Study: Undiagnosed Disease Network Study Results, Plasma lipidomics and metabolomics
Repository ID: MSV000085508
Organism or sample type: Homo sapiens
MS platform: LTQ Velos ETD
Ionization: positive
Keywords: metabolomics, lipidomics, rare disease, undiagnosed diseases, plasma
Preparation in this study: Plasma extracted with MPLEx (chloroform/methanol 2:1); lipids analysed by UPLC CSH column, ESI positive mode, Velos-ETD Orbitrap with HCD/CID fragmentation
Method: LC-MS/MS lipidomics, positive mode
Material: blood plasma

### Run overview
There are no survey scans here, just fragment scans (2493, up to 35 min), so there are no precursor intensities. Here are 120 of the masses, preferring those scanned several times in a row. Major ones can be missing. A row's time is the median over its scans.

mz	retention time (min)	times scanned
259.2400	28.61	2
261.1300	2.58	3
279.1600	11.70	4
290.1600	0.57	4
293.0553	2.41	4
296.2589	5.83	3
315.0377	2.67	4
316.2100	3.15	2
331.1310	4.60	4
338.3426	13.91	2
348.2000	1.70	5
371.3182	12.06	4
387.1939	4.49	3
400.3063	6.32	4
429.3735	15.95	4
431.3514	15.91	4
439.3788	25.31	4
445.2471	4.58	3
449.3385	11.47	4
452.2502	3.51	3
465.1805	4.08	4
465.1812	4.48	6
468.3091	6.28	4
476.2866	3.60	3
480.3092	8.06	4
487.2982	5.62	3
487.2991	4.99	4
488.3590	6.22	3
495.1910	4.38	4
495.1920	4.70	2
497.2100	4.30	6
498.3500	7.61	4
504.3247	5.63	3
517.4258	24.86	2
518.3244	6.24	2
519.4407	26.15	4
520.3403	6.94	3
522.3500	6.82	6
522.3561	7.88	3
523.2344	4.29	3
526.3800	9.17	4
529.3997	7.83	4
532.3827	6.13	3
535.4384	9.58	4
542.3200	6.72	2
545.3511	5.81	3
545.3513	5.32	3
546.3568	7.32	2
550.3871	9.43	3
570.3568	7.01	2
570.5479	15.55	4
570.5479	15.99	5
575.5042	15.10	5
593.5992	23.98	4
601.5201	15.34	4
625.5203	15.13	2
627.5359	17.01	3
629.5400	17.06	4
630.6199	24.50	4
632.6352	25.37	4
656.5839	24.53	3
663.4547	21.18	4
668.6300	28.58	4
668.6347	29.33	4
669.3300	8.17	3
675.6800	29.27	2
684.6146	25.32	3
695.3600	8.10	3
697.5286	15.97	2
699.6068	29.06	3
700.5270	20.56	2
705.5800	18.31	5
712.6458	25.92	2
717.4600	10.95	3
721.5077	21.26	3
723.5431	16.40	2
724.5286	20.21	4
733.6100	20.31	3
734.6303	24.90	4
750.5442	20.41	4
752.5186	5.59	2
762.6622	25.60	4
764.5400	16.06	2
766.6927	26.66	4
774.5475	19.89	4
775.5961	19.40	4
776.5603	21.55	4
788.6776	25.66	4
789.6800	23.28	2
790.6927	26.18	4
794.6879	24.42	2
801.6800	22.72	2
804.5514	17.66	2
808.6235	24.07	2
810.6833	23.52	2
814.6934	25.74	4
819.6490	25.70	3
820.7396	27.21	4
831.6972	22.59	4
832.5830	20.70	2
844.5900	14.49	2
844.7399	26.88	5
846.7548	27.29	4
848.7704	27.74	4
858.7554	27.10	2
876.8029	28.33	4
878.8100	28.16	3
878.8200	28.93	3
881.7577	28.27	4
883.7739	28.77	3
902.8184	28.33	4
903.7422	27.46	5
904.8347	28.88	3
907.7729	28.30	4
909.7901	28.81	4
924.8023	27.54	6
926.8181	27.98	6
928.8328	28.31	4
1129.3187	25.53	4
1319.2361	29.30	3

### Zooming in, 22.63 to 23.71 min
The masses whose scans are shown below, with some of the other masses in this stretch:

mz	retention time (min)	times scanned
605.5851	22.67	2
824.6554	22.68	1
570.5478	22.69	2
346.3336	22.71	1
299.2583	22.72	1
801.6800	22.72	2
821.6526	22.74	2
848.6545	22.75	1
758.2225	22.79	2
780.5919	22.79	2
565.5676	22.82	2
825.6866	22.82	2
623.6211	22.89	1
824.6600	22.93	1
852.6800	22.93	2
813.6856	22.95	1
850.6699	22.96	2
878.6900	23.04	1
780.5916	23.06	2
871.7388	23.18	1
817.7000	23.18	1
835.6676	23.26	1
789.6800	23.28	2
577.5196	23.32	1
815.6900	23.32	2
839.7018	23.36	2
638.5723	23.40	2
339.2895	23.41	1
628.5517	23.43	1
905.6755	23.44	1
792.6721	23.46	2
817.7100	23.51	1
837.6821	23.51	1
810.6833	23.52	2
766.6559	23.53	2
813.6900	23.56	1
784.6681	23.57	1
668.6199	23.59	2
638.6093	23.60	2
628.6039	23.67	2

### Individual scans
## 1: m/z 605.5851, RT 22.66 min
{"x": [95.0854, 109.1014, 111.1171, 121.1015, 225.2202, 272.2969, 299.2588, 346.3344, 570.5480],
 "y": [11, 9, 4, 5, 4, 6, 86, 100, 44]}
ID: Reads as inorganic or metal-containing ion. A better scan would help confirm this.

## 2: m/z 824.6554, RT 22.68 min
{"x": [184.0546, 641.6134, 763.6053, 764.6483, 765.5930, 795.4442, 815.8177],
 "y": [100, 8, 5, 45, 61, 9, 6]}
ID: Ion formula probably C48H91NO7P+. A better scan would help confirm this. Some main peaks are unassigned, so the spectrum may be mixed.

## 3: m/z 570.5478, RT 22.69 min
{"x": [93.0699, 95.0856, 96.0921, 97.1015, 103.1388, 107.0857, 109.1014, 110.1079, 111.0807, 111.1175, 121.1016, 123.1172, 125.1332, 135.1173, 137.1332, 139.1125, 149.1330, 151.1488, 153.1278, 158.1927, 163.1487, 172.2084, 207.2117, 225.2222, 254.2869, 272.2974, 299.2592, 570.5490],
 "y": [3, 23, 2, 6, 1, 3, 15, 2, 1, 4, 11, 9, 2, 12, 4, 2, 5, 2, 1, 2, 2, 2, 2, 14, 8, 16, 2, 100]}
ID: Small ions: 163.1487 C12H19+, 151.1488 C11H19+, 149.1330 C11H17+, 139.1125 C9H15O+, 137.1332 C10H17+, 135.1173 C10H15+, 125.1332 C9H17+, 123.1172 C9H15+, 121.1016 C9H13+, 111.1175 C8H15+, 111.0807 C7H11O+, 109.1014 C8H13+, 107.0857 C8H11+, 97.1015 C7H13+, 95.0856 C7H11+, 93.0699 C7H9+.

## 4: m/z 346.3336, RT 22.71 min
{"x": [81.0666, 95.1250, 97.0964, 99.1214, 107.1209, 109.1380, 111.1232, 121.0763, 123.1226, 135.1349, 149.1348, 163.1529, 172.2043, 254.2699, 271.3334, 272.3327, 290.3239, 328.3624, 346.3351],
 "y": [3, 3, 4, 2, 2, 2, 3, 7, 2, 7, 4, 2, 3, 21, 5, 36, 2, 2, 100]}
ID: Neutral losses: C2H2O3 to 272.3327. Small ions: 121.0763 C7H9N2+.

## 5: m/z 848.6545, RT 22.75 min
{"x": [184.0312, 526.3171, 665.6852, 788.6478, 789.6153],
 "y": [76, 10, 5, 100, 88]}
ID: Ion formula probably C50H91NO7P+. A better scan would help confirm this.
Annotated peaks:
- 788.6478 C49H89O5P+•
- 789.6153 C48H86O6P+ loss of C2H5NO

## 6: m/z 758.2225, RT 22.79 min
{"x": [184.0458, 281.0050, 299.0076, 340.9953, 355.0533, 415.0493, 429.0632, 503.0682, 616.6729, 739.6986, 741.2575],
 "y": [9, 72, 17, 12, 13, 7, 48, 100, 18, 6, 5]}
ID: Reads as siloxane background ion. A better scan would help confirm this.

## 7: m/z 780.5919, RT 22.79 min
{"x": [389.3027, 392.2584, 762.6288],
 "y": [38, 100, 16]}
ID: Ion formula probably C45H83NO7P+. Class: Glycerophospholipids. A better scan would help confirm this.

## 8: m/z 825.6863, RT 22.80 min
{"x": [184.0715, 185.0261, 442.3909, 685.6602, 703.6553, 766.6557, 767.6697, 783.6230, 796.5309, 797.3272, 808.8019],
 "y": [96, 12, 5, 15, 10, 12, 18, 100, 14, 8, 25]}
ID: Ion formula C48H94N2O6P+; adduct and structure open. A better scan would help confirm this.

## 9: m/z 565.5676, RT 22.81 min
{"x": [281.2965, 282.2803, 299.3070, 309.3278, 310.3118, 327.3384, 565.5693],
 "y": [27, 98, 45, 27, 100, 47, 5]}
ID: [M+H]+ of C36H72N2O2; probably N-[2-(hexadecanoylamino)ethyl]octadecanamide, CCCCCCCCCCCCCCCCCC(=O)NCCNC(=O)CCCCCCCCCCCCCCC or a near isomer. Class: Fatty Acyls.
Annotated peaks:
- 281.2965 C18H37N2+
- 282.2803 C18H36NO+
- 299.3070 C18H39N2O+
- 309.3278 C20H41N2+
- 310.3118 C20H40NO+
- 327.3384 C20H43N2O+
- 565.5693 C36H73N2O2+ precursor

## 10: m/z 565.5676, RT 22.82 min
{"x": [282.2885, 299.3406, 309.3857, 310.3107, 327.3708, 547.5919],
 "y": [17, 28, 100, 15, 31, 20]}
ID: Ion formula C36H73N2O2+; adduct and structure open. A better scan would help confirm this. Some main peaks are unassigned, so the spectrum may be mixed.

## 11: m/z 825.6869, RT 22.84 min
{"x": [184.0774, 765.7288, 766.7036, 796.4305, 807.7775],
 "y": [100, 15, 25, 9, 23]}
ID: Probably SM 43:3;O2, C48H93N2O6P, as [M+H]+. A better scan would help confirm this.

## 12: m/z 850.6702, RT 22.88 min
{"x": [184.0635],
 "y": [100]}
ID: Ion formula probably C50H93NO7P+. A better scan would help confirm this.

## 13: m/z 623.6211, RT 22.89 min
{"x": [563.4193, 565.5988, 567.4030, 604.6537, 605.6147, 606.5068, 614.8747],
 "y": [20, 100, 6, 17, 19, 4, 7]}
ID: Reads as inorganic or metal-containing ion. A better scan would help confirm this.

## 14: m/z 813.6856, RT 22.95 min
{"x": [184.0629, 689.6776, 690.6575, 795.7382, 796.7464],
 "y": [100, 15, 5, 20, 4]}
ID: Ion formula probably C47H94N2O6P+. A better scan would help confirm this.
Annotated peaks:
- 184.0629 C11H8N2O+•

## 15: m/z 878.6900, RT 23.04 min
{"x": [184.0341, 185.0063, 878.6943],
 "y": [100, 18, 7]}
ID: Ion formula probably C52H95NO7P+. What was isolated is the M+2 isotope of that ion.

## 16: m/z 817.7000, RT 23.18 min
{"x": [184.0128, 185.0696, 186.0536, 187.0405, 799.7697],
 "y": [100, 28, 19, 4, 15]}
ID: A weak lead: SM 42:1;O2, C47H95N2O6P, [M+H]+. What was isolated is the M+2 isotope of that ion.

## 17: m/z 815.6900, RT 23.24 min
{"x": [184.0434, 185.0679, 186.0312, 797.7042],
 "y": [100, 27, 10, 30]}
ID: A weak lead: SM 42:2;O2, C47H93N2O6P, [M+H]+. What was isolated is the M+2 isotope of that ion.

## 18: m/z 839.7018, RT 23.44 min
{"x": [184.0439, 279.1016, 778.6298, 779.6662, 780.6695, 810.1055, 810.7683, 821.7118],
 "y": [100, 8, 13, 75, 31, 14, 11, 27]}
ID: A weak lead: SM 44:3;O2, C49H95N2O6P, [M+H]+. A better scan would help confirm this.
Annotated peaks:
- 779.6662 C48H92O5P+ loss of CH4N2O

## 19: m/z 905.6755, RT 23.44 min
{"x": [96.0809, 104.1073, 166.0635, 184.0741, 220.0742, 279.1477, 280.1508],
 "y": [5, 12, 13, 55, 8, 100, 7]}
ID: Ion formula probably C52H94N2O8P+.
Annotated peaks:
- 96.0809 C6H10N+
- 104.1073 C5H14NO+
- 166.0635 C5H13NO3P+
- 184.0741 C5H15NO4P+
- 220.0742 C8H15NO4P+
- 279.1477 C11H24N2O4P+

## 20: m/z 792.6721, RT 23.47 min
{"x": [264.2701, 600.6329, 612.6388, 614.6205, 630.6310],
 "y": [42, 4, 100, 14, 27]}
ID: Ion formula probably C48H90NO7+.

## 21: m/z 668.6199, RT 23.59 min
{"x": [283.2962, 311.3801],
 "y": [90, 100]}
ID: Ion formula probably C41H82NO5+. Some main peaks are unassigned, so the spectrum may be mixed.

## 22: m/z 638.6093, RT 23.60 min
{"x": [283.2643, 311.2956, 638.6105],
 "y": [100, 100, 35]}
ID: Ion formula probably C40H80NO4+.
Annotated peaks:
- 283.2643 C18H35O2+
- 311.2956 C20H39O2+
- 638.6105 C40H80NO4+ precursor

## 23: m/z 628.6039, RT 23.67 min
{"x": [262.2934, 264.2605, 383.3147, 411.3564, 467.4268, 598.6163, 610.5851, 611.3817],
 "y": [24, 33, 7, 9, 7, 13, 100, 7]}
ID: Ion formula C42H78NO2+; adduct and structure open. A better scan would help confirm this.

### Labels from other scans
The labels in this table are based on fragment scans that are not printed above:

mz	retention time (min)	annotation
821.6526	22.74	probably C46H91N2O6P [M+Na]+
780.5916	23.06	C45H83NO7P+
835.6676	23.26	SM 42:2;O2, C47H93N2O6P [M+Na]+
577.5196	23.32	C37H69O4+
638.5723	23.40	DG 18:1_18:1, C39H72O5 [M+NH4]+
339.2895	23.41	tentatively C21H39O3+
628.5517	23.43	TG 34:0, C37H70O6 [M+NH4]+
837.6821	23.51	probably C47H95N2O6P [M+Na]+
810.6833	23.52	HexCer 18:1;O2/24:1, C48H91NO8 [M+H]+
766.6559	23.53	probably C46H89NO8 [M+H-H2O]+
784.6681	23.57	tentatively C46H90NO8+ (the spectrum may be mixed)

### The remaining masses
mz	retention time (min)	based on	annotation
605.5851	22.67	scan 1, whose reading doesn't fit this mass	unassigned
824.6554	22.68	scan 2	tentatively C48H91NO7P+ (the spectrum may be mixed)
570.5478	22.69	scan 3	unassigned
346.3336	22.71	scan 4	unassigned
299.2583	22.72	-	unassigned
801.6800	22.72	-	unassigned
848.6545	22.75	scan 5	tentatively C50H91NO7P+
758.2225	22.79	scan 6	probably a siloxane background ion
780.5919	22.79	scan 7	tentatively C45H83NO7P+
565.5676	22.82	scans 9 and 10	likely N-[2-(hexadecanoylamino)ethyl]octadecanamide or an isomer, C36H72N2O2 [M+H]+, usually a lab contaminant
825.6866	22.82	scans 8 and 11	likely SM 43:3;O2, C48H93N2O6P [M+H]+
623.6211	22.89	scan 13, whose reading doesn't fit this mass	unassigned
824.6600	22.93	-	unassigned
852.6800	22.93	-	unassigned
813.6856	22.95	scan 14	tentatively C47H94N2O6P+
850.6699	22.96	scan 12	tentatively C50H93NO7P+
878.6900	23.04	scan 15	perhaps an isotope peak of C52H95NO7P+
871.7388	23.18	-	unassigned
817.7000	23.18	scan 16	perhaps an isotope peak of C47H96N2O6P+
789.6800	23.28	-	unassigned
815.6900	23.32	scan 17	perhaps an isotope peak of C47H94N2O6P+
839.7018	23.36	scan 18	tentatively SM 44:3;O2, C49H95N2O6P [M+H]+
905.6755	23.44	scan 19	tentatively C52H94N2O8P+
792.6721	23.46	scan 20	tentatively C48H90NO7+
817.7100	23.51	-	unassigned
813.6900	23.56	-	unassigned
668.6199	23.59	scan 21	tentatively C41H82NO5+ (the spectrum may be mixed)
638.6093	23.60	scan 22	tentatively C40H80NO4+
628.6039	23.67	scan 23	probably C42H78NO2+